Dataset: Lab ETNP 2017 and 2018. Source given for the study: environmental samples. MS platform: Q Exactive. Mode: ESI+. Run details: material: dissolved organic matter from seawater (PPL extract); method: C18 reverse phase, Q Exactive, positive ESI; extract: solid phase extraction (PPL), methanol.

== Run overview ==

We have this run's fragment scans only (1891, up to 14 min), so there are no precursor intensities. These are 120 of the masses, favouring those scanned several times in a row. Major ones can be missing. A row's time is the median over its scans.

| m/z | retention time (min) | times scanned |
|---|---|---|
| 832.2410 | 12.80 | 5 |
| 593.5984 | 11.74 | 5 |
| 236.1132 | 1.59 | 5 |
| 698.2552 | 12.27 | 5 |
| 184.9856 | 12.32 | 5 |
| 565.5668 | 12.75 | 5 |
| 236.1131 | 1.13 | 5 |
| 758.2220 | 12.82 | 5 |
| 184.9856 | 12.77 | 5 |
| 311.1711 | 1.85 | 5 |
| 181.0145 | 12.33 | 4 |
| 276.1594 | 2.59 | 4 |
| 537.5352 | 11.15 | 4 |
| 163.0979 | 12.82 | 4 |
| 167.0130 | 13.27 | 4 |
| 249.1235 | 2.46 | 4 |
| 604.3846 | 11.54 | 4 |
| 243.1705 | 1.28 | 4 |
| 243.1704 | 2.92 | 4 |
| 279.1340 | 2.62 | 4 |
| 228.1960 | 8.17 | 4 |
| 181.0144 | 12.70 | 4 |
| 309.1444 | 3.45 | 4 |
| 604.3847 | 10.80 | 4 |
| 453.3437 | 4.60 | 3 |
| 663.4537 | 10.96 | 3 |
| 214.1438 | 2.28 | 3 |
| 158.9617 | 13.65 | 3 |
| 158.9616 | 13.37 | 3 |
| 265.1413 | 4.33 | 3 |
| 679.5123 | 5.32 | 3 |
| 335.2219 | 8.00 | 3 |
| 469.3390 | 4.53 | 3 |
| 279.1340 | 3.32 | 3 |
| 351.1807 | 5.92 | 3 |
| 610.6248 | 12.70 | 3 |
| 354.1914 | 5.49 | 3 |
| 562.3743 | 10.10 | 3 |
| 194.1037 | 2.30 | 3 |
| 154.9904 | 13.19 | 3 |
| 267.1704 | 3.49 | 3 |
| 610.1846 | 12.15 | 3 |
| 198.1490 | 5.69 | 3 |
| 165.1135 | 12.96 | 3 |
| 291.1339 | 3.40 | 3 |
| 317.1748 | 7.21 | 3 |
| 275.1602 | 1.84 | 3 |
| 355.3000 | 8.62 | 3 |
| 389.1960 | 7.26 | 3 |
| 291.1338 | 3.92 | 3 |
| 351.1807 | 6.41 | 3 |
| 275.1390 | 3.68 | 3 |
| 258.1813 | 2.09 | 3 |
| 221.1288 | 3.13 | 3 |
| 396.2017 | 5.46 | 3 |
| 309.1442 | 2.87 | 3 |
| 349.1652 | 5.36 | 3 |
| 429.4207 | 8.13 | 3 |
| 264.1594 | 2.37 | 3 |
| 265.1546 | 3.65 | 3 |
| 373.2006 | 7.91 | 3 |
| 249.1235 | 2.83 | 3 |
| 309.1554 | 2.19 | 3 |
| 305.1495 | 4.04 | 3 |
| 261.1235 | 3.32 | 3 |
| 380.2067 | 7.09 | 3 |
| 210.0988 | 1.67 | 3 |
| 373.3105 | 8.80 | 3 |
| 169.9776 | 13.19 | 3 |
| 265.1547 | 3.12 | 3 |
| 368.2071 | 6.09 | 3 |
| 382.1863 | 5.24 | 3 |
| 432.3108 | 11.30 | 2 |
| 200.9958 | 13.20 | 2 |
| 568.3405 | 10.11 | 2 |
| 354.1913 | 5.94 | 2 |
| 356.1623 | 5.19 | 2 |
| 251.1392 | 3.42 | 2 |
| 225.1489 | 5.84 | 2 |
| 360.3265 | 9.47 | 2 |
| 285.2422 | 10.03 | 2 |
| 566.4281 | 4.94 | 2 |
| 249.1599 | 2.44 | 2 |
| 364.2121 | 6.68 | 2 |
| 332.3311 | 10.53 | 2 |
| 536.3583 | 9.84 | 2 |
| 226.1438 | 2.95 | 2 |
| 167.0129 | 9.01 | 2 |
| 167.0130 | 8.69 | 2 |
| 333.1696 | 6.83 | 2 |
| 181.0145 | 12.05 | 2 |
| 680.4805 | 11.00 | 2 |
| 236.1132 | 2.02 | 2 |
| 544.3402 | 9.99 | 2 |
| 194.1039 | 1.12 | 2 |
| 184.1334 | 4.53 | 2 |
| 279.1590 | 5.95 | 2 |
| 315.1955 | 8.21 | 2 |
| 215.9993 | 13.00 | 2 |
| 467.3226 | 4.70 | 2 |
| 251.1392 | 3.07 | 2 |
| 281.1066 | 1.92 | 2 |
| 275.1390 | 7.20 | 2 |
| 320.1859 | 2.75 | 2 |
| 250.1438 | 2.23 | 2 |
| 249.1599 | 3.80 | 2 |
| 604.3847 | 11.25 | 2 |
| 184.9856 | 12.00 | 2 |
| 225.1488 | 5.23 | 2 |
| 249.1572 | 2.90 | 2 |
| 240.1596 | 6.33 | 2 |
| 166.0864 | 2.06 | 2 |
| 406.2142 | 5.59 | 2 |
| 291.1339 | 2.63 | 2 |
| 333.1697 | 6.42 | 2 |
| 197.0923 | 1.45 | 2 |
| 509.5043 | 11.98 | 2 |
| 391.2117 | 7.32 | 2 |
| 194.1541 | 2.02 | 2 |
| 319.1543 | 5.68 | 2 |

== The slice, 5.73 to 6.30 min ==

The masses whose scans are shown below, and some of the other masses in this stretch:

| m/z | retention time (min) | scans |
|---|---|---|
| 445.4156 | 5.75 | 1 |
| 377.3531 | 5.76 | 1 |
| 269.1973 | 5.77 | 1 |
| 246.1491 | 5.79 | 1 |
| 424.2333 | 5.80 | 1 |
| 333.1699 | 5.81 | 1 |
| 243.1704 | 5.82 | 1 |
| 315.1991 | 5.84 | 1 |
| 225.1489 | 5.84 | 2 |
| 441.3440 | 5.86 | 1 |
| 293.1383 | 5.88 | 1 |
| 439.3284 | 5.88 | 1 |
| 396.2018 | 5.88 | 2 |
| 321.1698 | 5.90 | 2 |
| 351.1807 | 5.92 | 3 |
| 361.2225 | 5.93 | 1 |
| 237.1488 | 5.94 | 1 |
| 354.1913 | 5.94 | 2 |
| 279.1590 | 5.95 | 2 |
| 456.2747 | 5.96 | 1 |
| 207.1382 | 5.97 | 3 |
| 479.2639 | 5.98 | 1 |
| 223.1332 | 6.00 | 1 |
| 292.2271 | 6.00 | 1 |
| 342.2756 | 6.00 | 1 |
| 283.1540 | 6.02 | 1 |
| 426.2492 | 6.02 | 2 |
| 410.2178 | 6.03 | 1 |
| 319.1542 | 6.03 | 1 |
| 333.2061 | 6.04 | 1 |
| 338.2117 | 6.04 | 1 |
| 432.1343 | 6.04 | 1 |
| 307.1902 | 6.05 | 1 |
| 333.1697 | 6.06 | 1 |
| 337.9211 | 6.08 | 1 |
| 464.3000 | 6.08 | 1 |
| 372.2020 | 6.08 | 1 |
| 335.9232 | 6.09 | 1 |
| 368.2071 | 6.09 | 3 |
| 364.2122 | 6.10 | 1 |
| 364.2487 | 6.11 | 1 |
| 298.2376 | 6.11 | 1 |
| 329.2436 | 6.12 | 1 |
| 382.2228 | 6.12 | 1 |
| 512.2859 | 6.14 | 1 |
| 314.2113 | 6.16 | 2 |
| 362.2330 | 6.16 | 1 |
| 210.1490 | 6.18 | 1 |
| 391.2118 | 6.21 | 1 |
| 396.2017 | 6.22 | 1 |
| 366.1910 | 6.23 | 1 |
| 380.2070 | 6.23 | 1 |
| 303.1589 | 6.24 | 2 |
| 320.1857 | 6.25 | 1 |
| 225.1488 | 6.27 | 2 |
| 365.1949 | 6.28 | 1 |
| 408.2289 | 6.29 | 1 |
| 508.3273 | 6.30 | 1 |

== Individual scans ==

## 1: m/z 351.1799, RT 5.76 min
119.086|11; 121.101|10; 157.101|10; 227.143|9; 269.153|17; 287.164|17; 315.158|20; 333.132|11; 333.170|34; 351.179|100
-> C19H27O6+; most likely C19H26O6 as [M+H]+. No structure assigned. (p = 0.90).
Annotated peaks:
- 119.086 C9H11+
- 157.101 C12H13+
- 227.143 C16H19O+
- 269.153 C18H21O2+
- 287.164 C18H23O3+
- 315.158 C19H23O4+
- 333.170 C19H25O5+
- 351.179 C19H27O6+ precursor

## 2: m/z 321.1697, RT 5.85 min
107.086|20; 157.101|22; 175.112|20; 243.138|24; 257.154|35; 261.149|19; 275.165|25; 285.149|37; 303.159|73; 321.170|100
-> C18H25O5+; most likely C18H24O5 as [M+H]+. No structure assigned. (p = 0.88).
Annotated peaks:
- 107.086 C8H11+
- 157.101 C12H13+
- 175.112 C12H15O+
- 243.138 C16H19O2+
- 257.154 C17H21O2+
- 261.149 C16H21O3+
- 275.165 C17H23O3+
- 285.149 C18H21O3+
- 303.159 C18H23O4+
- 321.170 C18H25O5+ precursor

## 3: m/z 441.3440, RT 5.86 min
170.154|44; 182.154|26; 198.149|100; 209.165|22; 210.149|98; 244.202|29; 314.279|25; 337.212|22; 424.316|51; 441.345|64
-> C23H45N4O4+; most likely C23H44N4O4 as [M+H]+. No structure assigned. (p = 0.96).
Annotated peaks:
- 170.154 C10H20NO+
- 182.154 C11H20NO+
- 198.149 C11H20NO2+
- 209.165 C12H21N2O+
- 210.149 C12H20NO2+
- 244.202 C12H26N3O2+
- 314.279 C17H36N3O2+
- 424.316 C23H42N3O4+
- 441.345 C23H45N4O4+ precursor

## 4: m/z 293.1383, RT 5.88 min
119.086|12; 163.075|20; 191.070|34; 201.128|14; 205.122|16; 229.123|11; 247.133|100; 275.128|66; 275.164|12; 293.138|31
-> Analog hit: Terrecyclic Acid | C=C1C(=O)CC2C3CCC(C(=O)O)C12CC3(C)C | [M+H]+ | delta +43.9898 | +CO2. That gives C16H20O5 ([M+H]+). Treat the relationship as a lead only.
Annotated peaks:
- 119.086 C9H11+
- 163.075 C10H11O2+
- 191.070 C11H11O3+
- 205.122 C13H17O2+
- 247.133 C15H19O3+
- 275.128 C16H19O4+
- 293.138 C16H21O5+ precursor

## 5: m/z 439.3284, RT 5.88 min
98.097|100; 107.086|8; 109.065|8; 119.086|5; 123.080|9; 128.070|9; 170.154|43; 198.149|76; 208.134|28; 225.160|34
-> Ion formula C23H43N4O4+; adduct and structure open. (p = 0.95).
Annotated peaks:
- 98.097 C6H12N+
- 107.086 C8H11+
- 109.065 C7H9O+
- 119.086 C9H11+
- 123.080 C8H11O+
- 128.070 C6H10NO2+
- 170.154 C10H20NO+
- 198.149 C11H20NO2+
- 208.134 C12H18NO2+
- 225.160 C12H21N2O2+

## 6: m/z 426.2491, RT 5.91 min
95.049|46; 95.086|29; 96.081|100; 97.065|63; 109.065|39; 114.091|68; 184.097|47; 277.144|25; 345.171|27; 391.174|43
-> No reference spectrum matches. Formula candidates: C22H36NO7+ 0.90. Assuming C22H36NO7+: fragment formulas: 277.144 C16H21O4+, 184.097 C9H14NO3+, 114.091 C6H12NO+, 109.065 C7H9O+, 97.065 C6H9O+, 96.081 C6H10N+, 95.086 C7H11+, 95.049 C6H7O+.

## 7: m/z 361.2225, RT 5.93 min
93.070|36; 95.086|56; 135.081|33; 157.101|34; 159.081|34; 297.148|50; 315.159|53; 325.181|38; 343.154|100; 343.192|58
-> C18H33O7+; most likely C18H32O7 as [M+H]+. No structure assigned. A better scan would help confirm this. (p = 0.78).
Annotated peaks:
- 93.070 C7H9+
- 95.086 C7H11+
- 135.081 C9H11O+
- 157.101 C12H13+
- 159.081 C11H11O+

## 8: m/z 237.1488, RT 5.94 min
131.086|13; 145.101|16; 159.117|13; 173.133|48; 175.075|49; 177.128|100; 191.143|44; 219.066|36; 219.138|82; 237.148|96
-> C14H21O3+; most likely C14H20O3 as [M+H]+. No structure assigned. (p = 0.75).
Annotated peaks:
- 131.086 C10H11+
- 145.101 C11H13+
- 159.117 C12H15+
- 173.133 C13H17+
- 175.075 C11H11O2+
- 177.128 C12H17O+
- 191.143 C13H19O+
- 219.138 C14H19O2+
- 237.148 C14H21O3+ precursor

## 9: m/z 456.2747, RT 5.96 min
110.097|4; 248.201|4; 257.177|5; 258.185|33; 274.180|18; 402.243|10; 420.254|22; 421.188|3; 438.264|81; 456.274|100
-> Ion formula C27H38NO5+; adduct and structure open. (p = 0.99).
Annotated peaks:
- 110.097 C7H12N+
- 248.201 C16H26NO+
- 258.185 C17H24NO+
- 274.180 C17H24NO2+
- 402.243 C27H32NO2+
- 420.254 C27H34NO3+
- 438.264 C27H36NO4+
- 456.274 C27H38NO5+ precursor

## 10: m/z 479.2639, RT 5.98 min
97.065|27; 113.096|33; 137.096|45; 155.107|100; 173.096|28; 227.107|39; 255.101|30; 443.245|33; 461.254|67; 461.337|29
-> Ion formula C26H39O8+; adduct and structure open. (p = 0.99).
Annotated peaks:
- 97.065 C6H9O+
- 113.096 C7H13O+
- 137.096 C9H13O+
- 155.107 C9H15O2+
- 173.096 C12H13O+
- 227.107 C15H15O2+
- 255.101 C16H15O3+
- 461.254 C26H37O7+

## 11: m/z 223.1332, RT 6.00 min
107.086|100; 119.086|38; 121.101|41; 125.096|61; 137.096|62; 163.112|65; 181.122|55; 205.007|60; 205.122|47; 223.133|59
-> Ion formula C13H19O3+; adduct and structure open. (p = 1.00).
Annotated peaks:
- 107.086 C8H11+
- 119.086 C9H11+
- 125.096 C8H13O+
- 137.096 C9H13O+
- 163.112 C11H15O+
- 181.122 C11H17O2+
- 205.122 C13H17O2+
- 223.133 C13H19O3+ precursor

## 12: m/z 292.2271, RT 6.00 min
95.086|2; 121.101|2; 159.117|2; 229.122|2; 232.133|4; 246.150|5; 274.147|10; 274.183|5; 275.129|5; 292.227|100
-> Best ion formula, uncertain: C18H30NO2+.

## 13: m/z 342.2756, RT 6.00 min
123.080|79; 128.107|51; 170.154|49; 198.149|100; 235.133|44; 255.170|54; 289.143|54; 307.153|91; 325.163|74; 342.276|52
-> Ion formula C18H36N3O3+; adduct and structure open. A better scan would help confirm this.

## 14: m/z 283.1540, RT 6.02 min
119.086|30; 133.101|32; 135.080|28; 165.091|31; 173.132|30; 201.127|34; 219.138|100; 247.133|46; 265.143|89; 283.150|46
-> Ion formula C15H23O5+; adduct and structure open. (p = 1.00).
Annotated peaks:
- 119.086 C9H11+
- 135.080 C9H11O+
- 165.091 C10H13O2+
- 173.132 C13H17+
- 201.127 C14H17O+
- 219.138 C14H19O2+
- 247.133 C15H19O3+
- 265.143 C15H21O4+

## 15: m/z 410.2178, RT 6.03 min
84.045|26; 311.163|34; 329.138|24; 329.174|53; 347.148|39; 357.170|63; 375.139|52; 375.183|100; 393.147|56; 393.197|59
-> Ion formula C21H32NO7+; adduct and structure open. (p = 0.98).
Annotated peaks:
- 311.163 C20H23O3+
- 329.138 C19H21O5+
- 329.174 C20H25O4+
- 347.148 C19H23O6+
- 357.170 C21H25O5+

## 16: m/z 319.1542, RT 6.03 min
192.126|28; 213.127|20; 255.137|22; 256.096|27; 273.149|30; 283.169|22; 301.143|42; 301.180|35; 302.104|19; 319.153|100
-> Ion formula C18H23O5+; adduct and structure open. Possibly formed in the source. (p = 0.99).
Annotated peaks:
- 213.127 C15H17O+
- 255.137 C17H19O2+
- 273.149 C17H21O3+
- 301.143 C18H21O4+
- 319.153 C18H23O5+ precursor

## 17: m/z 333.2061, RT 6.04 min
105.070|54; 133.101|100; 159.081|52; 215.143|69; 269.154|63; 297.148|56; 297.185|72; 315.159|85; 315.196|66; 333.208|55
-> Ion formula C20H29O4+; adduct and structure open. (p = 1.00).
Annotated peaks:
- 105.070 C8H9+
- 159.081 C11H11O+
- 215.143 C15H19O+
- 269.154 C18H21O2+
- 297.185 C20H25O2+
- 315.196 C20H27O3+
- 333.208 C20H29O4+ precursor

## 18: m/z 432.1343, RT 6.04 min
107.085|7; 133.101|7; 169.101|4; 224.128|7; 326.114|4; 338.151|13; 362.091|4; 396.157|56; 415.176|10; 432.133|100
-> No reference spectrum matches. Formula candidates: C24H24ClNNaO3+ 0.25. Losses from the precursor: HCl to 396.157. Small ions: 169.101 C13H13+, 107.085 C8H11+.

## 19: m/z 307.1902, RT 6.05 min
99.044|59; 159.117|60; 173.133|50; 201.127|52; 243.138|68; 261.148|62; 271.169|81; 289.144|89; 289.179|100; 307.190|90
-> Ion formula C18H27O4+; adduct and structure open. (p = 1.00).
Annotated peaks:
- 99.044 C5H7O2+
- 159.117 C12H15+
- 173.133 C13H17+
- 201.127 C14H17O+
- 243.138 C16H19O2+
- 261.148 C16H21O3+
- 271.169 C18H23O2+
- 289.179 C18H25O3+
- 307.190 C18H27O4+ precursor

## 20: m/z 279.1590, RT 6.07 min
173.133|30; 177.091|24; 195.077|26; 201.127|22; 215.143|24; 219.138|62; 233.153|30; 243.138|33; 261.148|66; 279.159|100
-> C16H23O4+; most likely C16H22O4 as [M+H]+. No structure assigned. (p = 0.87).
Annotated peaks:
- 173.133 C13H17+
- 177.091 C11H13O2+
- 201.127 C14H17O+
- 215.143 C15H19O+
- 219.138 C14H19O2+
- 233.153 C15H21O2+
- 243.138 C16H19O2+
- 261.148 C16H21O3+
- 279.159 C16H23O4+ precursor

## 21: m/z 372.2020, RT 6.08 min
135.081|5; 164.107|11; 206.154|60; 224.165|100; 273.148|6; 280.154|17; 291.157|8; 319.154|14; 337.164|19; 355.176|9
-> Best ion formula, uncertain: C18H30NO7+. (p = 0.88).
Annotated peaks:
- 135.081 C9H11O+
- 164.107 C10H14NO+
- 206.154 C13H20NO+
- 224.165 C13H22NO2+
- 273.148 C17H21O3+
- 280.154 C15H22NO4+
- 319.154 C18H23O5+
- 337.164 C18H25O6+
- 355.176 C18H27O7+

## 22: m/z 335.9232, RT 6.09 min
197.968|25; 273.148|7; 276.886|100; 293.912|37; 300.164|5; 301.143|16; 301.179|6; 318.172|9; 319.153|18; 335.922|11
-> C10H12Br2NO2+; most likely C10H11Br2NO2 as [M+H]+. No structure assigned. (p = 0.83).
Ranked candidates for C10H11Br2NO2 [M+H]+:
- N-[2-(3,5-dibromo-4-hydroxyphenyl)ethyl]acetamide, CC(=O)NCCc1cc(Br)c(O)c(Br)c1 20%
- none of these 80%
Annotated peaks:
- 197.968 C8H7BrO+•
- 276.886 C8H7Br2O+
- 293.912 C8H10Br2NO+
- 335.922 C10H12Br2NO2+ precursor

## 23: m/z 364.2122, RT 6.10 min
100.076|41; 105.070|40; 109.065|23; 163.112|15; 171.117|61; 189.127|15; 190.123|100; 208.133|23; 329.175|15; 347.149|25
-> Ion formula C20H30NO5+; adduct and structure open. (p = 0.98).
Annotated peaks:
- 100.076 C5H10NO+
- 105.070 C8H9+
- 109.065 C7H9O+
- 163.112 C11H15O+
- 171.117 C13H15+
- 189.127 C13H17O+
- 190.123 C12H16NO+
- 208.133 C12H18NO2+
- 329.175 C20H25O4+

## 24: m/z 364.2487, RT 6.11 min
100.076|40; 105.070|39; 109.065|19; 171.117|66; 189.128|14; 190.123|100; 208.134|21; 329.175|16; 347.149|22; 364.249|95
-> Best ion formula, uncertain: C21H34NO4+. (p = 0.77).
Annotated peaks:
- 100.076 C5H10NO+
- 105.070 C8H9+
- 109.065 C7H9O+
- 171.117 C13H15+
- 189.128 C13H17O+
- 190.123 C12H16NO+
- 208.134 C12H18NO2+
- 364.249 C21H34NO4+ precursor

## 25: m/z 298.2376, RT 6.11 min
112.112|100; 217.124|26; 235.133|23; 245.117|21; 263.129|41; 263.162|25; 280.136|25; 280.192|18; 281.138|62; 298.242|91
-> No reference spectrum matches. No formula scored well. Small ions: 112.112 C7H14N+.

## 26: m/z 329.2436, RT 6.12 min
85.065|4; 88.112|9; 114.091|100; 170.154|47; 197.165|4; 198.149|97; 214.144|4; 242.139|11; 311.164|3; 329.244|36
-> C17H33N2O4+; most likely C17H32N2O4 as [M+H]+. No structure assigned. (p = 0.99). Likely class: Fatty Acyls.
Ranked candidates for C17H32N2O4 [M+H]+:
- CCCCCNC(=O)CCCCC(=O)NCCCCCC(=O)O (in silico) 21%
- none of these 79%
Annotated peaks:
- 85.065 C5H9O+
- 88.112 C5H14N+
- 114.091 C6H12NO+
- 170.154 C10H20NO+
- 197.165 C11H21N2O+
- 198.149 C11H20NO2+
- 242.139 C12H20NO4+
- 329.244 C17H33N2O4+ precursor

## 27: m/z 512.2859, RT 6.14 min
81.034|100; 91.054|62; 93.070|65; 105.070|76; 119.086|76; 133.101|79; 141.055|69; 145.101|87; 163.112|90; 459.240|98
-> Best ion formula, uncertain: C26H42NO9+. (p = 0.75).
Annotated peaks:
- 81.034 C5H5O+
- 91.054 C7H7+
- 93.070 C7H9+
- 105.070 C8H9+
- 119.086 C9H11+
- 141.055 C7H9O3+
- 145.101 C11H13+
- 163.112 C11H15O+

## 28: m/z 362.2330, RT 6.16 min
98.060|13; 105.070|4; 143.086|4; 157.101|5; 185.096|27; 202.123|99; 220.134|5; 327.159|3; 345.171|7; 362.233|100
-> Ion formula C21H32NO4+; adduct and structure open. (p = 0.99).
Annotated peaks:
- 98.060 C5H8NO+
- 105.070 C8H9+
- 143.086 C11H11+
- 157.101 C12H13+
- 185.096 C13H13O+
- 202.123 C13H16NO+
- 220.134 C13H18NO2+
- 362.233 C21H32NO4+ precursor

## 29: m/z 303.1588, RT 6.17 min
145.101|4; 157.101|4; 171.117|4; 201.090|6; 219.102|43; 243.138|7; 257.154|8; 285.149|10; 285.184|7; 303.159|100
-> Ion formula C18H23O4+; adduct and structure open. (p = 0.99).
Annotated peaks:
- 145.101 C11H13+
- 157.101 C12H13+
- 171.117 C13H15+
- 201.090 C13H13O2+
- 219.102 C13H15O3+
- 243.138 C16H19O2+
- 257.154 C17H21O2+
- 285.149 C18H21O3+
- 303.159 C18H23O4+ precursor

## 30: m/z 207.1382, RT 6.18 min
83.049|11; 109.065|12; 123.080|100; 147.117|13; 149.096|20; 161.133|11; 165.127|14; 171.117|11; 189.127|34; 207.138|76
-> Ion formula C13H19O2+; adduct and structure open. (p = 1.00).
Annotated peaks:
- 83.049 C5H7O+
- 109.065 C7H9O+
- 123.080 C8H11O+
- 147.117 C11H15+
- 149.096 C10H13O+
- 161.133 C12H17+
- 165.127 C11H17O+
- 171.117 C13H15+
- 189.127 C13H17O+
- 207.138 C13H19O2+ precursor

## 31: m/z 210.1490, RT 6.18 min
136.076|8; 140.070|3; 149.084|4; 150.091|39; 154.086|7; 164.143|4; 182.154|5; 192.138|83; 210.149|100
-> C12H20NO2+; most likely C12H19NO2 as [M+H]+. No structure assigned. (p = 0.97).
Annotated peaks:
- 136.076 C8H10NO+
- 150.091 C9H12NO+
- 154.086 C8H12NO2+
- 164.143 C11H18N+
- 182.154 C11H20NO+
- 192.138 C12H18NO+
- 210.149 C12H20NO2+ precursor

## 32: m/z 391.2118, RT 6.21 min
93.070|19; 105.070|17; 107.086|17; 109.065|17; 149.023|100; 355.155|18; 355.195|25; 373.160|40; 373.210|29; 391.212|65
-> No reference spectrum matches. No formula scored well. Small ions: 109.065 C7H9O+, 107.086 C8H11+, 105.070 C8H9+, 93.070 C7H9+.

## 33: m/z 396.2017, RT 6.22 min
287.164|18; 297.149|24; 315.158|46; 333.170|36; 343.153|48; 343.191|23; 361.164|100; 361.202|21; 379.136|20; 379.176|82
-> C20H30NO7+; most likely C20H26O7 as [M+NH4]+. No structure assigned. (p = 0.95).
Annotated peaks:
- 287.164 C18H23O3+
- 297.149 C19H21O3+
- 315.158 C19H23O4+
- 333.170 C19H25O5+
- 343.153 C20H23O5+
- 361.164 C20H25O6+
- 379.176 C20H27O7+

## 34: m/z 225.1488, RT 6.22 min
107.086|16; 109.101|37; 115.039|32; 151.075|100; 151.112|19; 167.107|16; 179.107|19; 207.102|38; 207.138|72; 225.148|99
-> C13H21O3+; most likely C13H20O3 as [M+H]+. No structure assigned. (p = 0.77).
Annotated peaks:
- 107.086 C8H11+
- 109.101 C8H13+
- 115.039 C5H7O3+
- 151.075 C9H11O2+
- 151.112 C10H15O+
- 167.107 C10H15O2+
- 179.107 C11H15O2+
- 207.138 C13H19O2+
- 225.148 C13H21O3+ precursor

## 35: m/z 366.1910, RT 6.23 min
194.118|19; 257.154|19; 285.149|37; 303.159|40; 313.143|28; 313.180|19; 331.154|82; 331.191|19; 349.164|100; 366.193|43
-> Ion formula C19H28NO6+; adduct and structure open. (p = 1.00).
Annotated peaks:
- 194.118 C11H16NO2+
- 257.154 C17H21O2+
- 285.149 C18H21O3+
- 303.159 C18H23O4+
- 313.143 C19H21O4+
- 331.154 C19H23O5+
- 349.164 C19H25O6+
- 366.193 C19H28NO6+ precursor

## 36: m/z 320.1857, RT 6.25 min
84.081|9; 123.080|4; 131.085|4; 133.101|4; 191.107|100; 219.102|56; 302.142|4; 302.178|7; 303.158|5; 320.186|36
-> Ion formula C18H26NO4+; adduct and structure open. (p = 1.00).
Annotated peaks:
- 84.081 C5H10N+
- 123.080 C8H11O+
- 191.107 C12H15O2+
- 219.102 C13H15O3+
- 303.158 C18H23O4+
- 320.186 C18H26NO4+ precursor

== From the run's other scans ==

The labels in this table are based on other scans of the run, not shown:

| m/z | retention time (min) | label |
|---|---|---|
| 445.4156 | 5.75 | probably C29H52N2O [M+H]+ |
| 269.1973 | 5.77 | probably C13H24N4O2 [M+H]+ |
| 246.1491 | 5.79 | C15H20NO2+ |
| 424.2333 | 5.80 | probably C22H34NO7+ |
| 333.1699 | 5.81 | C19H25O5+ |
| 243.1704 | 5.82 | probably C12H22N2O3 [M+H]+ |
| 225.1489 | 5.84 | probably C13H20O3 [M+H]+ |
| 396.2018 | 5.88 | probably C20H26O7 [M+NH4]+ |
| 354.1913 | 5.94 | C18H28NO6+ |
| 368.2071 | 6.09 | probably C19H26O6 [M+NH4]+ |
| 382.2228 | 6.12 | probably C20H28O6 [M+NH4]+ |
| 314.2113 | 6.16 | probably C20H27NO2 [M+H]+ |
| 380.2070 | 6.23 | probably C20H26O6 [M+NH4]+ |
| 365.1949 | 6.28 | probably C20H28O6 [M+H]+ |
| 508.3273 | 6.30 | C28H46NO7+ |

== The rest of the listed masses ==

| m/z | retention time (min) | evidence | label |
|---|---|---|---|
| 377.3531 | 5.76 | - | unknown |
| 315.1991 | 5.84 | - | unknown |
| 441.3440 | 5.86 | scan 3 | probably C23H44N4O4 [M+H]+ |
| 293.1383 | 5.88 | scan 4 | probably C16H20O5 [M+H]+ |
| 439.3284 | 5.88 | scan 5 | C23H43N4O4+ |
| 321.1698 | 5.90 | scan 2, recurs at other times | probably C18H24O5 [M+H]+ (perhaps background, or a peak's tail) |
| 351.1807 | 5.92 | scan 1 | probably C19H26O6 [M+H]+ |
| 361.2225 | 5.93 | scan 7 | probably C18H32O7 [M+H]+ |
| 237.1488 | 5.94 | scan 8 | probably C14H20O3 [M+H]+ |
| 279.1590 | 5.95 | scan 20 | probably C16H22O4 [M+H]+ |
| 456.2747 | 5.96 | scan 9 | C27H38NO5+ |
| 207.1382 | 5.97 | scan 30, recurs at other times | C13H19O2+ (perhaps background, or a peak's tail) |
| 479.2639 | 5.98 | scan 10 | C26H39O8+ |
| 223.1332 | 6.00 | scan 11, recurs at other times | C13H19O3+ (perhaps background, or a peak's tail) |
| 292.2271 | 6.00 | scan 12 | tentatively C18H30NO2+ |
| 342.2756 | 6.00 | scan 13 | probably C18H36N3O3+ |
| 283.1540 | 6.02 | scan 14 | C15H23O5+ |
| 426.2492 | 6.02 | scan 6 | unknown |
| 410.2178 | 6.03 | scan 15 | C21H32NO7+ |
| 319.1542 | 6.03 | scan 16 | C18H23O5+ |
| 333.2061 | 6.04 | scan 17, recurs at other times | C20H29O4+ (perhaps background, or a peak's tail) |
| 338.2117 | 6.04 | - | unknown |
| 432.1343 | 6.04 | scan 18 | unknown |
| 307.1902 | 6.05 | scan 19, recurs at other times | C18H27O4+ (perhaps background, or a peak's tail) |
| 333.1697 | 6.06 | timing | probably [M+H-H2O]+ of the molecule that gives 368.2071 (C19H26O6) |
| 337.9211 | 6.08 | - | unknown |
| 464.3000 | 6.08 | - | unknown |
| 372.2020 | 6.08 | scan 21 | tentatively C18H30NO7+ |
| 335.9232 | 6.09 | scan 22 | probably C10H11Br2NO2 [M+H]+ |
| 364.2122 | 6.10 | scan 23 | C20H30NO5+ |
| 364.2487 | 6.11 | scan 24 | tentatively C21H34NO4+ |
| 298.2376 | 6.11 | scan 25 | unknown |
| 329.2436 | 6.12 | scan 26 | probably C17H32N2O4 [M+H]+ |
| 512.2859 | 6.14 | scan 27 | tentatively C26H42NO9+ |
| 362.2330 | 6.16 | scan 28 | C21H32NO4+ |
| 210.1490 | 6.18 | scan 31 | probably C12H19NO2 [M+H]+ |
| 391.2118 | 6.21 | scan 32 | unknown |
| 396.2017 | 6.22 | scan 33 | probably C20H26O7 [M+NH4]+ |
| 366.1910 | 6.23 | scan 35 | C19H28NO6+ |
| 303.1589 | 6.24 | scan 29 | C18H23O4+ |
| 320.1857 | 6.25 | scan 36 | C18H26NO4+ |
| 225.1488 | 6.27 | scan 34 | probably C13H20O3 [M+H]+ |
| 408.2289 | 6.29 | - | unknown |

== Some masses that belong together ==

- At 6.09 min, 2 masses probably come from one molecule, C19H26O6: 368.2071 [M+NH4]+ and 333.1697 [M+H-H2O]+.